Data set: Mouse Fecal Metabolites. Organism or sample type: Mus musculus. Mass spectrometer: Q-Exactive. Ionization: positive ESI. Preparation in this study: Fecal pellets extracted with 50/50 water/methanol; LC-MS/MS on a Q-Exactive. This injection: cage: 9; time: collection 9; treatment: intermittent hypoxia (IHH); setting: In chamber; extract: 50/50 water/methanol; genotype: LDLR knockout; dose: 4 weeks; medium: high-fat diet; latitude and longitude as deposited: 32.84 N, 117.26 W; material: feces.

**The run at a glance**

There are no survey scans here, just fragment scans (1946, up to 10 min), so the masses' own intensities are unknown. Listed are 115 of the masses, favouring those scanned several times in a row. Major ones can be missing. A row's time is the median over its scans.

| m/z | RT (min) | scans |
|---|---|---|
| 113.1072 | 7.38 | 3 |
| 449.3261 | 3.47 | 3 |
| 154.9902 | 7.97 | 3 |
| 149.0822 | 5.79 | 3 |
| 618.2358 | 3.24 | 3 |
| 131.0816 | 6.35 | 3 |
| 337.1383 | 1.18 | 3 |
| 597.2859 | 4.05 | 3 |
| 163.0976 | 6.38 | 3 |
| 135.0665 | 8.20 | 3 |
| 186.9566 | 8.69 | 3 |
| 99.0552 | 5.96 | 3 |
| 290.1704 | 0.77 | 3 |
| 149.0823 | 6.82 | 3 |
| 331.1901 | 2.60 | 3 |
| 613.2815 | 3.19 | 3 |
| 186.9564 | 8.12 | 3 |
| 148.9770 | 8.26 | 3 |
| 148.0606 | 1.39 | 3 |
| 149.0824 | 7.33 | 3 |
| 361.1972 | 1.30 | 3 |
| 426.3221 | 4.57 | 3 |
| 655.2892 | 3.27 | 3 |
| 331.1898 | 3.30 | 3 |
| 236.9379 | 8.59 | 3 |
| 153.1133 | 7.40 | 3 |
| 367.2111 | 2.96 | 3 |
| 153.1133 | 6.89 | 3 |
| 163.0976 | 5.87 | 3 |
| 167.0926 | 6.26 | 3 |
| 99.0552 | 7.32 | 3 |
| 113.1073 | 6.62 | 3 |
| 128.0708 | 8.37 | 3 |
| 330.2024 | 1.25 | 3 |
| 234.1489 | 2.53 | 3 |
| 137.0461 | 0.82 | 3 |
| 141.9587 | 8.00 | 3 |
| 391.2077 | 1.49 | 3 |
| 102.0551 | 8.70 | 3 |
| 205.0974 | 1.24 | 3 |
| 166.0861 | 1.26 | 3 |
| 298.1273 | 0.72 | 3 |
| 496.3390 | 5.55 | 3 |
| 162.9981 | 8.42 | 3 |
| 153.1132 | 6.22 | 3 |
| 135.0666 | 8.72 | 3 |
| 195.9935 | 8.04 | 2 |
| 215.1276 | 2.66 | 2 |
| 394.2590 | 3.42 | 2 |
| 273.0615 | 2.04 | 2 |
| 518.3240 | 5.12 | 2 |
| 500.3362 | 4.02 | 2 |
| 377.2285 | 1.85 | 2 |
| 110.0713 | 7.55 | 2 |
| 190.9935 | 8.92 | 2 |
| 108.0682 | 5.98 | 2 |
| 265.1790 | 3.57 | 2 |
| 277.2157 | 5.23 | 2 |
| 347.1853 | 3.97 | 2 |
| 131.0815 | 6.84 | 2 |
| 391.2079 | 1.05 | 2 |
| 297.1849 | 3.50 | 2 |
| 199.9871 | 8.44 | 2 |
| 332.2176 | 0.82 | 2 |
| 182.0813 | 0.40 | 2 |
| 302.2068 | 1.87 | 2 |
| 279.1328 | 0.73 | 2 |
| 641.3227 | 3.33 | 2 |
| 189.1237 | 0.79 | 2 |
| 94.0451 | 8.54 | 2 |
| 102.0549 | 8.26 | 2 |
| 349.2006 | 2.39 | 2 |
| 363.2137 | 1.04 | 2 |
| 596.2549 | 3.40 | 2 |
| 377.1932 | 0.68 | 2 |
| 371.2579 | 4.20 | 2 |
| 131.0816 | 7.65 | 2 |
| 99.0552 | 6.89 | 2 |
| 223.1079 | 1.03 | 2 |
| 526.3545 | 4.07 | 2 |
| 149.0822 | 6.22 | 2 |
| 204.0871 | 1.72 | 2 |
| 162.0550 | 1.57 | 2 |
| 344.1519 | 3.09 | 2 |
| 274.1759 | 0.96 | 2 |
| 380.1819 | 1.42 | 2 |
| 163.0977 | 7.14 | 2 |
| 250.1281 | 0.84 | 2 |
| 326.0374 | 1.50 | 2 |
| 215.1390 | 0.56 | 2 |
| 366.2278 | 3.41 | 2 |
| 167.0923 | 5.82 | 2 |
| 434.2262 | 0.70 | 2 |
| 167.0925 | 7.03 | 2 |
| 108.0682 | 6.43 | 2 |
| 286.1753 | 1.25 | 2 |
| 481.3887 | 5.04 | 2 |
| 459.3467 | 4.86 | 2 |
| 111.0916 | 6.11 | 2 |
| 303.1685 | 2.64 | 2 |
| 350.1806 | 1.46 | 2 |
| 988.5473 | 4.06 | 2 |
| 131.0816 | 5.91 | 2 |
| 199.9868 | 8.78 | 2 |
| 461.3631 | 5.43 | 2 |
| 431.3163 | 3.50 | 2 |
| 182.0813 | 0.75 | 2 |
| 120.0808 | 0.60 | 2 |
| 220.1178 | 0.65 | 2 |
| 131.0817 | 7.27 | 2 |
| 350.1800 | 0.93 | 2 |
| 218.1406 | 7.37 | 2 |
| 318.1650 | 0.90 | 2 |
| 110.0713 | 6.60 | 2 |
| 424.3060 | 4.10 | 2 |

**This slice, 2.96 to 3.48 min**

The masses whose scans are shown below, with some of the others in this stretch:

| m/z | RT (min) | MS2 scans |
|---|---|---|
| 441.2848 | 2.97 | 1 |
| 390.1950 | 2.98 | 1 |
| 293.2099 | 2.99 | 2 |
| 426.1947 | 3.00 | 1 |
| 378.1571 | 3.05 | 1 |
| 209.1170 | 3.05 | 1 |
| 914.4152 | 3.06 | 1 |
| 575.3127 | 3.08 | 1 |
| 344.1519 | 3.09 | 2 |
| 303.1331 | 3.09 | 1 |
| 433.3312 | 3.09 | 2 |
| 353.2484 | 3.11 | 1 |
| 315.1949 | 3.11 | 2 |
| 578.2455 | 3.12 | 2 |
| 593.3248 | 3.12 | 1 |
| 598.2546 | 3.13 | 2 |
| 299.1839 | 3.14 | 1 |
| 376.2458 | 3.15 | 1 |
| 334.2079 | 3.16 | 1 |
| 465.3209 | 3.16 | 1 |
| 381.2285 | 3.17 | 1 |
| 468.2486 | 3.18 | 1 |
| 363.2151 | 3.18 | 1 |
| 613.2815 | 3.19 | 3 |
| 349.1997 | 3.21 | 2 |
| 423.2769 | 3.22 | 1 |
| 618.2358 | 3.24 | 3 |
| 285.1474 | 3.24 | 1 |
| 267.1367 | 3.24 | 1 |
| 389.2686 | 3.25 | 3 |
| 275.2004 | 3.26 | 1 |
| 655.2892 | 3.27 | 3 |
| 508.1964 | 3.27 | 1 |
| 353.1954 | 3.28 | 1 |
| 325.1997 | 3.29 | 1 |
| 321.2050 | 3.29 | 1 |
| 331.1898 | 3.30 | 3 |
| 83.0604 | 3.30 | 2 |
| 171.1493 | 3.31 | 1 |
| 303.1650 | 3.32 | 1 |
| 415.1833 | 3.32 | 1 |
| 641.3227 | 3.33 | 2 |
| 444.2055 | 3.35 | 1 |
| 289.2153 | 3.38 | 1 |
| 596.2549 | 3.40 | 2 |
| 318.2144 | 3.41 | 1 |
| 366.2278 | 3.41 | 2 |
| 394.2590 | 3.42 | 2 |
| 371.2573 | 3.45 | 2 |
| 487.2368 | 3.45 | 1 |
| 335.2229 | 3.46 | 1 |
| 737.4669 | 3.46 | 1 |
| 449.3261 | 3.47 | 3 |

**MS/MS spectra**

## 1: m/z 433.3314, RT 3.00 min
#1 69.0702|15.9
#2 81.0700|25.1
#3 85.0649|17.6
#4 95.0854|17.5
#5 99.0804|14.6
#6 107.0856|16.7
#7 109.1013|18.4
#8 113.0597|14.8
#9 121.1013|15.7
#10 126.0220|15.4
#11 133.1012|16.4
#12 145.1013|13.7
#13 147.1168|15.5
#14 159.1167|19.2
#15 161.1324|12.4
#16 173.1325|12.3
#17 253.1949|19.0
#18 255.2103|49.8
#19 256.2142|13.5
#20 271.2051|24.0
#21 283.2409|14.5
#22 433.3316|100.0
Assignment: Small ions: 173.1325 C13H17+, 161.1324 C12H17+, 159.1167 C12H15+, 147.1168 C11H15+, 145.1013 C11H13+, 133.1012 C10H13+, 121.1013 C9H13+, 109.1013 C8H13+, 107.0856 C8H11+, 95.0854 C7H11+, 81.0700 C6H9+, 69.0702 C5H9+.

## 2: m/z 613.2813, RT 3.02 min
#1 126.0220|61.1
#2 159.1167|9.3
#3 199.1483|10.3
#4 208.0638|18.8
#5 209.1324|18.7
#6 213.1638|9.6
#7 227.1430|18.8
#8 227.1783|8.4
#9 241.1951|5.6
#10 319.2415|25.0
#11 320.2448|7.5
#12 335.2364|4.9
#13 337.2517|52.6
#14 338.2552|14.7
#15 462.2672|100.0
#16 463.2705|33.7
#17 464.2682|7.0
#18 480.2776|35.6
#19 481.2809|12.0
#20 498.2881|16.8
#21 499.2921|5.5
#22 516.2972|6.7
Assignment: Tentatively 3-Sulfocholyltaurine, CC(CCC(=O)NCCS(=O)(=O)O)C1CCC2C3C(O)CC4CC(OS(=O)(=O)O)CCC4(C)C3CC(O)C12C or a related isomer (C26H45NO10S2, [M+NH4]+).
Candidates for C26H45NO10S2 [M+NH4]+, with the chance of each:
- 3-Sulfocholyltaurine, CC(CCC(=O)NCCS(=O)(=O)O)C1CCC2C3C(O)CC4CC(OS(=O)(=O)O)CCC4(C)C3CC(O)C12C: 0.28
- CC(CCC(=O)NCCS(=O)(=O)O)C1CCC2C3C(OS(=O)(=O)O)CC4CC(O)CCC4(C)C3CC(O)C12C: 0.14
- CC(CCC(=O)NCCS(=O)(=O)O)C1CCC2C3C(O)CC4CC(O)CCC4(C)C3CC(OS(=O)(=O)O)C12C (in silico): 0.03
- something else: 0.55
Assigned peaks:
- 516.2972 C26H46NO7S+ (H3NO3S lost)
- 498.2881 C23H48NO6S2+ (C3HNO4 lost)
- 464.2682 C22H42NO7S+ (C4H7NO3S lost)
- 241.1951 C18H25+
- 227.1783 C17H23+
- 227.1430 C16H19O+
- 213.1638 C16H21+
- 208.0638 C7H14NO4S+
- 199.1483 C15H19+
- 159.1167 C12H15+
- 126.0220 C2H8NO3S+

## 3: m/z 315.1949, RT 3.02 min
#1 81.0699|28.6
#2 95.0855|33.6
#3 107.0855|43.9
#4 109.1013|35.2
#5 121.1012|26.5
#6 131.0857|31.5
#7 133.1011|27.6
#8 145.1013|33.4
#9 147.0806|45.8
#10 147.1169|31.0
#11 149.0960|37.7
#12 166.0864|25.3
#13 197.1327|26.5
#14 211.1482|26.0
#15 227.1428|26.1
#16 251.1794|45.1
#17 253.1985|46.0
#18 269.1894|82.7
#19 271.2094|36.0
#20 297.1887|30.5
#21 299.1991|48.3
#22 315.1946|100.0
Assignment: Precursor loses CH2O2 to 269.1894, CH2O2 + H2O to 251.1794. Small ions: 147.1169 C11H15+, 145.1013 C11H13+, 133.1011 C10H13+, 131.0857 C10H11+, 121.1012 C9H13+, 109.1013 C8H13+, 107.0855 C8H11+, 95.0855 C7H11+, 81.0699 C6H9+.

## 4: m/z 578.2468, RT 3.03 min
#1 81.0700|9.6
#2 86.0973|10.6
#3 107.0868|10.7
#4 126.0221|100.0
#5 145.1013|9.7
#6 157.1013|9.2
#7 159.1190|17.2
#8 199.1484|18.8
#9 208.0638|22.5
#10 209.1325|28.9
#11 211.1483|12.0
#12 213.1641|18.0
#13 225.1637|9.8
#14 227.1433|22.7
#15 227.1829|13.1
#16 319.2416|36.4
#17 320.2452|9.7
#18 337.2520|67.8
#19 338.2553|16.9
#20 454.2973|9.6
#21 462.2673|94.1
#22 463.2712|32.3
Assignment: Appears at about the same time as scan 2, and together they fit one molecule, C26H45NO10S2, as [M+NH4]+ there and [M+H-H2O]+ here. Tentatively 3-Sulfocholyltaurine, CC(CCC(=O)NCCS(=O)(=O)O)C1CCC2C3C(O)CC4CC(OS(=O)(=O)O)CCC4(C)C3CC(O)C12C or a related isomer (C26H45NO10S2, [M+H-H2O]+). Class: Steroids and steroid derivatives.
Candidates, with the chance of each:
- 3-Sulfocholyltaurine, CC(CCC(=O)NCCS(=O)(=O)O)C1CCC2C3C(O)CC4CC(OS(=O)(=O)O)CCC4(C)C3CC(O)C12C as [M+H-H2O]+: 0.20
- CC(CCC(=O)NCCS(=O)(=O)O)C1CCC2C3C(OS(=O)(=O)O)CC4CC(O)CCC4(C)C3CC(O)C12C as [M+H-H2O]+: 0.07
- CC(CCC(=O)NCCS(=O)(=O)O)C1CCC2C3C(O)C=C4CC(OS(=O)(=O)O)CCC4(C)C3CCC12C as [M+H]+: 0.06
- something else: 0.67
Assigned peaks:
- 454.2973 C25H44NO4S+ (CO5S lost)
- 337.2520 C24H33O+
- 319.2416 C24H31+
- 227.1829 C14H27S+
- 227.1433 C16H19O+
- 225.1637 C17H21+
- 213.1641 C16H21+
- 211.1483 C16H19+
- 209.1325 C16H17+
- 208.0638 C7H14NO4S+
- 199.1484 C15H19+
- 159.1190 C9H19S+
- 157.1013 C12H13+
- 145.1013 C11H13+
- 126.0221 C2H8NO3S+
- 107.0868 C8H11+
- 86.0973 C5H12N+
- 81.0700 C6H9+

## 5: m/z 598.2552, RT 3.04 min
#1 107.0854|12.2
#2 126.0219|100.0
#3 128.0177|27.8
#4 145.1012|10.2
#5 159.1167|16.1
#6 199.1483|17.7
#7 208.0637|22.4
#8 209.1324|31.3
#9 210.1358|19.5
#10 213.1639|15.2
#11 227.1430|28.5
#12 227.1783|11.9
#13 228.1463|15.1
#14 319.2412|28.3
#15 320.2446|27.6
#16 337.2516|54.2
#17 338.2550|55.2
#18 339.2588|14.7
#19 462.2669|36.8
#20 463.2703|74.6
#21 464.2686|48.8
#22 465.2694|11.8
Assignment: Small ions: 159.1167 C12H15+, 145.1012 C11H13+, 107.0854 C8H11+.

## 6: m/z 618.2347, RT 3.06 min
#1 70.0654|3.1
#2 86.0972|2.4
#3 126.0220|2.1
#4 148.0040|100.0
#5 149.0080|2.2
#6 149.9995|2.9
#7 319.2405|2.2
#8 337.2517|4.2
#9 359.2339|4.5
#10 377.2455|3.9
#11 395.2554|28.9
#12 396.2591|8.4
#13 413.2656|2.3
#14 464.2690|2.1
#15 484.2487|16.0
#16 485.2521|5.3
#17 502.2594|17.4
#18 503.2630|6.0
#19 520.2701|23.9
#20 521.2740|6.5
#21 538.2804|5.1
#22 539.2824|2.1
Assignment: Comes out with scan 2, and the two masses fit one molecule, C26H45NO10S2, as [M+NH4]+ there and [M+Na]+ here. Tentatively 3-Sulfocholyltaurine, CC(CCC(=O)NCCS(=O)(=O)O)C1CCC2C3C(O)CC4CC(OS(=O)(=O)O)CCC4(C)C3CC(O)C12C or a related isomer (C26H45NO10S2, [M+Na]+).
Candidates for C26H45NO10S2 [M+Na]+, with the chance of each:
- 3-Sulfocholyltaurine, CC(CCC(=O)NCCS(=O)(=O)O)C1CCC2C3C(O)CC4CC(OS(=O)(=O)O)CCC4(C)C3CC(O)C12C: 0.14
- CC(CCC(=O)NCCS(=O)(=O)O)C1CCC2C3C(OS(=O)(=O)O)CC4CC(O)CCC4(C)C3CC(O)C12C: 0.09
- CC(CCC(=O)NCCS(=O)(=O)O)C1CCC2C3C(OS(=O)(=O)O)C(O)C4CC(O)CCC4(C)C3CCC12C: 0.07
- something else: 0.70
Assigned peaks:
- 538.2804 C26H45NNaO7S+ (SO3 lost)
- 520.2701 C26H43NNaO6S+ (H2O4S lost)

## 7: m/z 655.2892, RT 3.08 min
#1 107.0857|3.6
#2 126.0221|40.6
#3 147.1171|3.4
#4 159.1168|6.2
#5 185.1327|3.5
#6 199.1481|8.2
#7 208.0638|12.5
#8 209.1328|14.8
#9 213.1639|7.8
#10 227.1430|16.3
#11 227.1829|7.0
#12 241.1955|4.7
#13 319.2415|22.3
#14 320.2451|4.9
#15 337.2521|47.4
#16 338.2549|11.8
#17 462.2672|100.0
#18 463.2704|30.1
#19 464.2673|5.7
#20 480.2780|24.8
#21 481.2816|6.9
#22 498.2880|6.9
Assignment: Ion C28H51N2O11S2+, likely [M+NH4]+ of C28H47NO11S2; structure open.
Assigned peaks:
- 241.1955 C18H25+
- 227.1829 C14H27S+
- 227.1430 C16H19O+
- 213.1639 C16H21+
- 208.0638 C7H14NO4S+
- 199.1481 C15H19+
- 159.1168 C12H15+
- 126.0221 C2H8NO3S+

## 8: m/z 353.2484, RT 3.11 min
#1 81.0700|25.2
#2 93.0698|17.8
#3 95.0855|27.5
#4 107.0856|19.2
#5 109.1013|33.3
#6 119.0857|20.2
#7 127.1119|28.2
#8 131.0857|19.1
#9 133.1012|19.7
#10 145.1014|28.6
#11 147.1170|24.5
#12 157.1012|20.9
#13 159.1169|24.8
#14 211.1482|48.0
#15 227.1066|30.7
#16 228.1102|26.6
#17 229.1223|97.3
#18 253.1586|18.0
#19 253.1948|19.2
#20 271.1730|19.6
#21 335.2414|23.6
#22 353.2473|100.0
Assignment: Ion formula probably C24H33O2+. Possibly formed in the source.
Assigned peaks:
- 353.2473 precursor
- 253.1948 C19H25+ (C5H8O2 lost)
- 253.1586 C18H21O+ (C6H12O lost)
- 229.1223 C15H17O2+ (C9H16 lost)
- 227.1066 C15H15O2+ (C9H18 lost)
- 211.1482 C16H19+ (C8H14O2 lost)
- 159.1169 C12H15+ (C12H18O2 lost)
- 157.1012 C12H13+ (C12H20O2 lost)
- 147.1170 C11H15+
- 145.1014 C11H13+
- 133.1012 C10H13+
- 131.0857 C10H11+
- 127.1119 C8H15O+
- 119.0857 C9H11+
- 109.1013 C8H13+
- 107.0856 C8H11+
- 95.0855 C7H11+
- 93.0698 C7H9+
- 81.0700 C6H9+

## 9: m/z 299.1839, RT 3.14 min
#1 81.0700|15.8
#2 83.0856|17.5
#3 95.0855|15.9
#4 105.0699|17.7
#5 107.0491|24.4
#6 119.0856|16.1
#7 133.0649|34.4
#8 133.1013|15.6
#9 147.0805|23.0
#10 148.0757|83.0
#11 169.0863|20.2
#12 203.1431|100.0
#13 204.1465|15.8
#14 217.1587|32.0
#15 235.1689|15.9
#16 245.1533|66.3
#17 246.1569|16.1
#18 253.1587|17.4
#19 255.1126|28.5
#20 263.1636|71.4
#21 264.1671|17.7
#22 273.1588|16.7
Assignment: Ion formula probably C16H27O5+. This ion alone may not settle the call.
Assigned peaks:
- 263.1636 C16H23O3+ (2 H2O lost)
- 245.1533 C16H21O2+ (3 H2O lost)
- 235.1689 C15H23O2+ (CH2O2 + H2O lost)
- 217.1587 C15H21O+
- 203.1431 C14H19O+
- 169.0863 C9H13O3+ (C7H14O2 lost)
- 147.0805 C10H11O+
- 133.1013 C10H13+ (C6H14O5 lost)
- 133.0649 C9H9O+
- 119.0856 C9H11+ (C7H16O5 lost)
- 107.0491 C7H7O+ (C9H20O4 lost)
- 105.0699 C8H9+ (C8H18O5 lost)
- 95.0855 C7H11+
- 83.0856 C6H11+
- 81.0700 C6H9+

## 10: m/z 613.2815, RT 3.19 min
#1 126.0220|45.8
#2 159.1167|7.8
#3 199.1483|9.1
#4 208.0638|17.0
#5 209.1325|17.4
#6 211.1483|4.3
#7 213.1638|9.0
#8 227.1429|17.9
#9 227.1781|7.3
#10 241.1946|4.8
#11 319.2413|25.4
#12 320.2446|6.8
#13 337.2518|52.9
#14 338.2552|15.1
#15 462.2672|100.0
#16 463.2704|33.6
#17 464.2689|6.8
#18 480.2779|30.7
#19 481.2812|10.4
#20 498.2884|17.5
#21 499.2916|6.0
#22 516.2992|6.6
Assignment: Tentatively 3-Sulfocholyltaurine, CC(CCC(=O)NCCS(=O)(=O)O)C1CCC2C3C(O)CC4CC(OS(=O)(=O)O)CCC4(C)C3CC(O)C12C or a related isomer (C26H45NO10S2, [M+NH4]+).
Candidates for C26H45NO10S2 [M+NH4]+, with the chance of each:
- 3-Sulfocholyltaurine, CC(CCC(=O)NCCS(=O)(=O)O)C1CCC2C3C(O)CC4CC(OS(=O)(=O)O)CCC4(C)C3CC(O)C12C: 0.28
- CC(CCC(=O)NCCS(=O)(=O)O)C1CCC2C3C(OS(=O)(=O)O)CC4CC(O)CCC4(C)C3CC(O)C12C: 0.14
- CC(CCC(=O)NCCS(=O)(=O)O)C1CCC2C3C(O)CC4CC(O)CCC4(C)C3CC(OS(=O)(=O)O)C12C (in silico): 0.03
- something else: 0.55
Assigned peaks:
- 516.2992 C26H46NO7S+ (H3NO3S lost)
- 498.2884 C23H48NO6S2+ (C3HNO4 lost)
- 241.1946 C18H25+
- 227.1781 C17H23+
- 227.1429 C16H19O+
- 213.1638 C16H21+
- 211.1483 C16H19+
- 208.0638 C7H14NO4S+
- 199.1483 C15H19+
- 159.1167 C12H15+
- 126.0220 C2H8NO3S+

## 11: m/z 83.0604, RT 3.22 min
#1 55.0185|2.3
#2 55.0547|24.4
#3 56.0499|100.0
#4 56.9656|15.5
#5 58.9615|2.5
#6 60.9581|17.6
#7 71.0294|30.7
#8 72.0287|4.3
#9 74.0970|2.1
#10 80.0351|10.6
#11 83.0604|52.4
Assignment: Tentatively Fomepizole, Cc1cn[nH]c1 (C4H6N2, [M+H]+).
Candidates for C4H6N2 [M+H]+, with the chance of each:
- Fomepizole, Cc1cn[nH]c1: 0.67
- 4-methylimidazole, Cc1cnc[nH]1: 0.07
- something else: 0.26
Assigned peaks:
- 83.0604 precursor
- 56.0499 C3H6N+ (HCN lost)

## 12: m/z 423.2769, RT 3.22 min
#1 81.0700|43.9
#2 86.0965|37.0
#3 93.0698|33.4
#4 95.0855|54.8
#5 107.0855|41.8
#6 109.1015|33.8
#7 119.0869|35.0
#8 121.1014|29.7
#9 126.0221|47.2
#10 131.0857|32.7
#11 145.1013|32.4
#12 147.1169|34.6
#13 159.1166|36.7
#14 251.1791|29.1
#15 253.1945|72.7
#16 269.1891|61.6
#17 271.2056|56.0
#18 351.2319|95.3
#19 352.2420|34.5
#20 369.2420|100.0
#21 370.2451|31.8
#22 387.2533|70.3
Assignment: Small ions: 159.1166 C12H15+, 147.1169 C11H15+, 145.1013 C11H13+, 131.0857 C10H11+, 121.1014 C9H13+, 109.1015 C8H13+, 107.0855 C8H11+, 95.0855 C7H11+, 93.0698 C7H9+, 86.0965 C5H12N+, 81.0700 C6H9+.

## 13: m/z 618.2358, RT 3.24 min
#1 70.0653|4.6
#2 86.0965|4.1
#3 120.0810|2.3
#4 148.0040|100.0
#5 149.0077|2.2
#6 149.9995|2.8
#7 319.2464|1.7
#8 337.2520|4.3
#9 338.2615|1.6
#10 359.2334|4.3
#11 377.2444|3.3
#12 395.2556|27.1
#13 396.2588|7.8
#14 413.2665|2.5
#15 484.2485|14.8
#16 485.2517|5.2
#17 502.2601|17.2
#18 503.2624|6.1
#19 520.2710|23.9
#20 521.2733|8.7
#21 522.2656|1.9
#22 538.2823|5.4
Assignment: This mass peaks at the same time as that of scan 2, and the two masses fit one molecule, C26H45NO10S2, as [M+NH4]+ there and [M+Na]+ here. Tentatively 3-Sulfocholyltaurine, CC(CCC(=O)NCCS(=O)(=O)O)C1CCC2C3C(O)CC4CC(OS(=O)(=O)O)CCC4(C)C3CC(O)C12C or a related isomer (C26H45NO10S2, [M+Na]+).
Candidates for C26H45NO10S2 [M+Na]+, with the chance of each:
- 3-Sulfocholyltaurine, CC(CCC(=O)NCCS(=O)(=O)O)C1CCC2C3C(O)CC4CC(OS(=O)(=O)O)CCC4(C)C3CC(O)C12C: 0.14
- CC(CCC(=O)NCCS(=O)(=O)O)C1CCC2C3C(OS(=O)(=O)O)CC4CC(O)CCC4(C)C3CC(O)C12C: 0.09
- CC(CCC(=O)NCCS(=O)(=O)O)C1CCC2C3C(OS(=O)(=O)O)C(O)C4CC(O)CCC4(C)C3CCC12C: 0.07
- something else: 0.70
Assigned peaks:
- 538.2823 C26H45NNaO7S+ (SO3 lost)
- 520.2710 C26H43NNaO6S+ (H2O4S lost)
- 86.0965 C5H12N+
- 70.0653 C4H8N+

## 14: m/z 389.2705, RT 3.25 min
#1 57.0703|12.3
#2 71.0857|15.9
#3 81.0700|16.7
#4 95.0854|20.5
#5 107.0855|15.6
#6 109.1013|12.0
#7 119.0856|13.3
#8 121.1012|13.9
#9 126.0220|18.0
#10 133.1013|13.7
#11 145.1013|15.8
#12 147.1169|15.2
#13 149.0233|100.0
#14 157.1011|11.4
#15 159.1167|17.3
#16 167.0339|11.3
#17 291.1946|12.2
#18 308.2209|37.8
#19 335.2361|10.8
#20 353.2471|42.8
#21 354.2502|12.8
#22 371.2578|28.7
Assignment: Ion C24H37O4+, likely [M+H]+ of C24H36O4; structure open.
Candidates for C24H36O4 [M+H]+, with the chance of each:
- 3,12-Diketocholanic acid, CC(CCC(=O)O)C1CCC2C3CCC4CC(=O)CCC4(C)C3CC(=O)C12C: 0.06
- CC(=O)OC1CCC2(C)C(CC=C3C2CCC2(C)C3CCC2C(C)C(=O)O)C1: 0.06
- something else: 0.88
Assigned peaks:
- 371.2578 C24H35O3+ (H2O lost)
- 353.2471 C24H33O2+ (2 H2O lost)
- 335.2361 C24H31O+ (3 H2O lost)
- 291.1946 C18H27O3+ (C6H10O lost)
- 167.0339 C8H7O4+
- 159.1167 C12H15+
- 157.1011 C12H13+
- 149.0233 C8H5O3+
- 147.1169 C11H15+
- 145.1013 C11H13+
- 133.1013 C10H13+
- 121.1012 C9H13+
- 119.0856 C9H11+
- 109.1013 C8H13+
- 107.0855 C8H11+
- 95.0854 C7H11+
- 81.0700 C6H9+
- 71.0857 C5H11+
- 57.0703 C4H9+

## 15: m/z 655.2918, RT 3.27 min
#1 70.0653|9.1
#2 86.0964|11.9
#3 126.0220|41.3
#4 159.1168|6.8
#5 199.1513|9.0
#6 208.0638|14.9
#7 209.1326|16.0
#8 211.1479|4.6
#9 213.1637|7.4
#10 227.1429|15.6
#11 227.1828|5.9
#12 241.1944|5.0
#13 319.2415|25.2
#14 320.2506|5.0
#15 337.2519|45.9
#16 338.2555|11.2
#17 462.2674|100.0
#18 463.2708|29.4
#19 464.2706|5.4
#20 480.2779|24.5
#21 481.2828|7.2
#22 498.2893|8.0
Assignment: Ion C28H51N2O11S2+, likely [M+NH4]+ of C28H47NO11S2; structure open.
Assigned peaks:
- 241.1944 C18H25+
- 227.1828 C14H27S+
- 227.1429 C16H19O+
- 213.1637 C16H21+
- 211.1479 C16H19+
- 208.0638 C7H14NO4S+
- 199.1513 C12H23S+
- 159.1168 C12H15+
- 126.0220 C2H8NO3S+
- 86.0964 C5H12N+
- 70.0653 C4H8N+

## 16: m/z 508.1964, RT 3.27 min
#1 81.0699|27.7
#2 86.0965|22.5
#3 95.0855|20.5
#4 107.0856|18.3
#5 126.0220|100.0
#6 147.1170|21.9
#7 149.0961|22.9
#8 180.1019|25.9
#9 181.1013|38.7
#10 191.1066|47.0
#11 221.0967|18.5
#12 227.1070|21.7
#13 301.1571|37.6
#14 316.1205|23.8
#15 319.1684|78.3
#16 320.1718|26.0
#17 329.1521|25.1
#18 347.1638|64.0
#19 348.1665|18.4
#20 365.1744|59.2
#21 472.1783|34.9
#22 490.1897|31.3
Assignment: Ion formula probably C25H34NO8S+.
Assigned peaks:
- 490.1897 C25H32NO7S+ (H2O lost)
- 472.1783 C25H30NO6S+ (2 H2O lost)
- 365.1744 C23H25O4+
- 347.1638 C23H23O3+
- 329.1521 C23H21O2+
- 319.1684 C22H23O2+
- 316.1205 C14H22NO5S+ (C11H12O3 lost)
- 301.1571 C22H21O+
- 227.1070 C15H15O2+
- 221.0967 C16H13O+
- 191.1066 C12H15O2+
- 181.1013 C14H13+
- 180.1019 C10H14NO2+
- 149.0961 C10H13O+
- 147.1170 C11H15+
- 126.0220 C2H8NO3S+
- 107.0856 C8H11+
- 95.0855 C7H11+
- 86.0965 C5H12N+
- 81.0699 C6H9+

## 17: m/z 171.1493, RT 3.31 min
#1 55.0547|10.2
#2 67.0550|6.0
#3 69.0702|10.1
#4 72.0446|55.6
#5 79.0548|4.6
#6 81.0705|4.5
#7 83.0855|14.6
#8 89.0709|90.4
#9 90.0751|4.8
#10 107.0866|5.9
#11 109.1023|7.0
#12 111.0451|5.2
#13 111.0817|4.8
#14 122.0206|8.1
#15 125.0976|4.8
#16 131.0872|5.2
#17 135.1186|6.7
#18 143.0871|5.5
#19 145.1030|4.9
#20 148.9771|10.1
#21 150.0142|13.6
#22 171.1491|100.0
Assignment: Tentatively 3-Cyclohexyl-1,1-dimethylurea, CN(C)C(=O)NC1CCCCC1 (C9H18N2O, [M+H]+).
Candidates for C9H18N2O [M+H]+, with the chance of each:
- 3-Cyclohexyl-1,1-dimethylurea, CN(C)C(=O)NC1CCCCC1: 0.61
- something else: 0.39
Assigned peaks:
- 171.1491 precursor
- 111.0817 C7H11O+ (C2H8N2 lost)
- 109.1023 C8H13+ (CH6N2O lost)
- 107.0866 C8H11+
- 89.0709 C3H9N2O+ (C6H10 lost)
- 83.0855 C6H11+ (C3H8N2O lost)
- 81.0705 C6H9+ (C3H10N2O lost)
- 79.0548 C6H7+
- 72.0446 C3H6NO+ (C6H13N lost)
- 69.0702 C5H9+ (C4H10N2O lost)
- 67.0550 C5H7+ (C4H12N2O lost)
- 55.0547 C4H7+ (C5H12N2O lost)

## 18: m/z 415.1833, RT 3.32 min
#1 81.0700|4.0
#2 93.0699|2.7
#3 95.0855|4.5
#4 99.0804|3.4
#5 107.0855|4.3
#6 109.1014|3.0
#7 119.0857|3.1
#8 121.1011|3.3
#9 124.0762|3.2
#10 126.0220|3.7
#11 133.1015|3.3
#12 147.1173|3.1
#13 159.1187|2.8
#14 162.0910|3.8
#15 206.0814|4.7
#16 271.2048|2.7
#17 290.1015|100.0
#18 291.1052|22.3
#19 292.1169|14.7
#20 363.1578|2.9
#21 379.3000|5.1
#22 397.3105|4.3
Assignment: Ion formula probably C22H27N2O6+.
Assigned peaks:
- 292.1169 C15H18NO5+ (C7H9NO lost)
- 290.1015 C15H16NO5+ (C7H11NO lost)
- 206.0814 C11H12NO3+
- 107.0855 C8H11+
- 95.0855 C7H11+

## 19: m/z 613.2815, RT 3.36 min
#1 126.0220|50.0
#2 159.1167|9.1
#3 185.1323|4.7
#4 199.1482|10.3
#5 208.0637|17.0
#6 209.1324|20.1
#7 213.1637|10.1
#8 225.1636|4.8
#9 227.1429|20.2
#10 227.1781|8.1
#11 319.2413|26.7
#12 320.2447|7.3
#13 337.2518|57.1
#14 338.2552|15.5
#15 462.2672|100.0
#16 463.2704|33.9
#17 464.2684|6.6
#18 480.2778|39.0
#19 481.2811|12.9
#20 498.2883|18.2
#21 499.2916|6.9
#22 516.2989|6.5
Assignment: Tentatively 3-Sulfocholyltaurine, CC(CCC(=O)NCCS(=O)(=O)O)C1CCC2C3C(O)CC4CC(OS(=O)(=O)O)CCC4(C)C3CC(O)C12C or a related isomer (C26H45NO10S2, [M+NH4]+). Class: Steroids and steroid derivatives.
Candidates for C26H45NO10S2 [M+NH4]+, with the chance of each:
- 3-Sulfocholyltaurine, CC(CCC(=O)NCCS(=O)(=O)O)C1CCC2C3C(O)CC4CC(OS(=O)(=O)O)CCC4(C)C3CC(O)C12C: 0.28
- CC(CCC(=O)NCCS(=O)(=O)O)C1CCC2C3C(OS(=O)(=O)O)CC4CC(O)CCC4(C)C3CC(O)C12C: 0.14
- CC(CCC(=O)NCCS(=O)(=O)O)C1CCC2C3C(O)CC4CC(O)CCC4(C)C3CC(OS(=O)(=O)O)C12C (in silico): 0.03
- something else: 0.55
Assigned peaks:
- 516.2989 C26H46NO7S+ (H3NO3S lost)
- 498.2883 C23H48NO6S2+ (C3HNO4 lost)
- 464.2684 C22H42NO7S+ (C4H7NO3S lost)
- 227.1781 C17H23+
- 227.1429 C16H19O+
- 225.1636 C17H21+
- 213.1637 C16H21+
- 208.0637 C7H14NO4S+
- 199.1482 C15H19+
- 185.1323 C14H17+
- 159.1167 C12H15+
- 126.0220 C2H8NO3S+

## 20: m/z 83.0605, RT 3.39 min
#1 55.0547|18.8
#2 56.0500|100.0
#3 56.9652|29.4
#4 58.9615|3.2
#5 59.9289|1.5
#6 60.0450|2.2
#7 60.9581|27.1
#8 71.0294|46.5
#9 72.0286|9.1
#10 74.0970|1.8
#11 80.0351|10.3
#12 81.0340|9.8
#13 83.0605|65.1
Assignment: The ion is C4H7N2+. A better scan would help confirm this.

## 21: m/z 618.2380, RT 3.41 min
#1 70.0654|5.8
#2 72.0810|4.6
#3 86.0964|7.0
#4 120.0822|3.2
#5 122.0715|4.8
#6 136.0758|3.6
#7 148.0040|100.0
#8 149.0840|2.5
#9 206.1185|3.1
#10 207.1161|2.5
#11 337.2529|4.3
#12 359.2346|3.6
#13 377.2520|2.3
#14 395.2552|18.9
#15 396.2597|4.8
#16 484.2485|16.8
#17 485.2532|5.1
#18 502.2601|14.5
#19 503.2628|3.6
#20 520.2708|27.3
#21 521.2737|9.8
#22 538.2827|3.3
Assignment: This mass peaks at the same time as that of scan 2, and together they fit one molecule, C26H45NO10S2, as [M+NH4]+ there and [M+Na]+ here. Tentatively 3-Sulfocholyltaurine, CC(CCC(=O)NCCS(=O)(=O)O)C1CCC2C3C(O)CC4CC(OS(=O)(=O)O)CCC4(C)C3CC(O)C12C or a related isomer (C26H45NO10S2, [M+Na]+).
Candidates for C26H45NO10S2 [M+Na]+, with the chance of each:
- 3-Sulfocholyltaurine, CC(CCC(=O)NCCS(=O)(=O)O)C1CCC2C3C(O)CC4CC(OS(=O)(=O)O)CCC4(C)C3CC(O)C12C: 0.14
- CC(CCC(=O)NCCS(=O)(=O)O)C1CCC2C3C(OS(=O)(=O)O)CC4CC(O)CCC4(C)C3CC(O)C12C: 0.09
- CC(CCC(=O)NCCS(=O)(=O)O)C1CCC2C3C(OS(=O)(=O)O)C(O)C4CC(O)CCC4(C)C3CCC12C: 0.07
- something else: 0.70
Assigned peaks:
- 520.2708 C26H43NNaO6S+ (H2O4S lost)
- 86.0964 C5H12N+
- 72.0810 C4H10N+
- 70.0654 C4H8N+

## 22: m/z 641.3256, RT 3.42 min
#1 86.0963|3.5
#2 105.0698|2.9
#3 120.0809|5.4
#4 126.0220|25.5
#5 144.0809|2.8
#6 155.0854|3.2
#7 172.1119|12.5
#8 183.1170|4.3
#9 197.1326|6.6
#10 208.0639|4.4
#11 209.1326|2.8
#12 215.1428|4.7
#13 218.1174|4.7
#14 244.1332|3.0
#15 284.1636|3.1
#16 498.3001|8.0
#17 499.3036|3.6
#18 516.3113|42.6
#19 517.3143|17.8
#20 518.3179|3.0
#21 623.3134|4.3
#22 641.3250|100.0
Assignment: Precursor loses H2O to 623.3134. Small ions: 172.1119 C12H14N+, 155.0854 C12H11+, 144.0809 C10H10N+, 120.0809 C8H10N+, 105.0698 C8H9+, 86.0963 C5H12N+. Candidate ion formulas, none certain: C31H49N2O12+, score 0.13.

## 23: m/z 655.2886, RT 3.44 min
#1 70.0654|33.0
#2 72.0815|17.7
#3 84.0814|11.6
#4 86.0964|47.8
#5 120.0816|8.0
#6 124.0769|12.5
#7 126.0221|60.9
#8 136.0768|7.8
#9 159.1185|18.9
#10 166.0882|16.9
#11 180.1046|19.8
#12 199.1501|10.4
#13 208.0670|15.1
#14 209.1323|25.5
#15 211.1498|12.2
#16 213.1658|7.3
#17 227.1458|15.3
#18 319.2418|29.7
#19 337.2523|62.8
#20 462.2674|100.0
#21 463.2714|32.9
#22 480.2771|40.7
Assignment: Ion C28H51N2O11S2+, likely [M+NH4]+ of C28H47NO11S2; structure open.
Assigned peaks:
- 227.1458 C13H23OS+
- 213.1658 C13H25S+
- 211.1498 C16H19+
- 208.0670 C10H12N2OS+•
- 199.1501 C12H23S+
- 180.1046 C7H18NO2S+
- 136.0768 C8H10NO+
- 126.0221 C2H8NO3S+
- 124.0769 C7H10NO+
- 120.0816 C8H10N+
- 86.0964 C5H12N+
- 84.0814 C5H10N+
- 72.0815 C4H10N+
- 70.0654 C4H8N+

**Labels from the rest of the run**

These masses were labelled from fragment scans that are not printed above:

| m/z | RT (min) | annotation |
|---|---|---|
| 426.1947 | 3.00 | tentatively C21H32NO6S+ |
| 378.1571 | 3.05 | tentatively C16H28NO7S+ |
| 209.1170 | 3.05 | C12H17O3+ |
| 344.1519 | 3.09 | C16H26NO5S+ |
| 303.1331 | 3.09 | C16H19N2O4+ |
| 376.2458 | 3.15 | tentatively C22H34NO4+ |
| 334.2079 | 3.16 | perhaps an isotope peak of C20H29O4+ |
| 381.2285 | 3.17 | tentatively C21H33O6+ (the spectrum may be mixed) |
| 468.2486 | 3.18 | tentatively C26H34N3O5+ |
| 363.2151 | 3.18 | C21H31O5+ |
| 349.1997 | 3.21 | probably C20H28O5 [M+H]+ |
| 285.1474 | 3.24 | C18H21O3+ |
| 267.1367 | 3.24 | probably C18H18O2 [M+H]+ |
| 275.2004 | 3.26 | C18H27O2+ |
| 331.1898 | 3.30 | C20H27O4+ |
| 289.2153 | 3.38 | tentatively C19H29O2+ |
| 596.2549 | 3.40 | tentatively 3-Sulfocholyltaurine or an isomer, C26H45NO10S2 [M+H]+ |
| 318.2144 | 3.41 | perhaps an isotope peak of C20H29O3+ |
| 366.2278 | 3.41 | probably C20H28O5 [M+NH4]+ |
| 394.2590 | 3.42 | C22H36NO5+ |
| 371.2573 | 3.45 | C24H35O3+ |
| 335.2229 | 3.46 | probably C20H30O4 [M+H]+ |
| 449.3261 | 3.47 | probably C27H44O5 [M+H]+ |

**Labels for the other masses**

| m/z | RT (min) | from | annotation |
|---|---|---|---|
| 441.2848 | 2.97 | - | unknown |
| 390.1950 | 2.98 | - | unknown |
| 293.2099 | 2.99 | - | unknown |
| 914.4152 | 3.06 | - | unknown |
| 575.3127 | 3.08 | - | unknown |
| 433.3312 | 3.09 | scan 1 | unknown |
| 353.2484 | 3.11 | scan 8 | tentatively C24H33O2+ |
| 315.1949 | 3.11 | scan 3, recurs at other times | unknown (perhaps background, or a peak's tail) |
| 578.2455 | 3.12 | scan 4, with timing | probably [M+H-H2O]+ of the molecule that gives 613.2815 (tentatively 3-Sulfocholyltaurine or an isomer) |
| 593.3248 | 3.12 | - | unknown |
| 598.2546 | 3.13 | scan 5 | unknown |
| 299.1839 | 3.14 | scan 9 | tentatively C16H27O5+ |
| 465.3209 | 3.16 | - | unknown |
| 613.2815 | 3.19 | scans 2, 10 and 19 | tentatively 3-Sulfocholyltaurine or an isomer, C26H45NO10S2 [M+NH4]+ |
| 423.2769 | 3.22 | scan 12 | unknown |
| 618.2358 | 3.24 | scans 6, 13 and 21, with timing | probably [M+Na]+ of the molecule that gives 613.2815 (tentatively 3-Sulfocholyltaurine or an isomer) |
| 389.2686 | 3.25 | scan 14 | probably C24H36O4 [M+H]+ |
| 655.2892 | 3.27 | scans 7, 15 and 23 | probably C28H47NO11S2 [M+NH4]+ |
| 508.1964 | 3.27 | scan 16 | tentatively C25H34NO8S+ |
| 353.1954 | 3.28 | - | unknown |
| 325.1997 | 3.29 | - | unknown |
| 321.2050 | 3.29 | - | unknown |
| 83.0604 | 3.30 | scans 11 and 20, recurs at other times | tentatively Fomepizole, C4H6N2 [M+H]+ (perhaps background, or a peak's tail) |
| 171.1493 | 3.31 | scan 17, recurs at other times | tentatively 3-Cyclohexyl-1,1-dimethylurea, C9H18N2O [M+H]+ (perhaps background, or a peak's tail) |
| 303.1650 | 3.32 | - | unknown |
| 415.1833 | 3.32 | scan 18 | tentatively C22H27N2O6+ |
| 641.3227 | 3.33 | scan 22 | unknown |
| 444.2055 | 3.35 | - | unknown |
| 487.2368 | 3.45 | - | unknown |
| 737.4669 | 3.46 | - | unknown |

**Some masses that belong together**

- At 3.19 min, 3 masses probably come from one molecule, tentatively 3-Sulfocholyltaurine or an isomer (C26H45NO10S2): 613.2815 [M+NH4]+, 618.2358 [M+Na]+ and 578.2455 [M+H-H2O]+.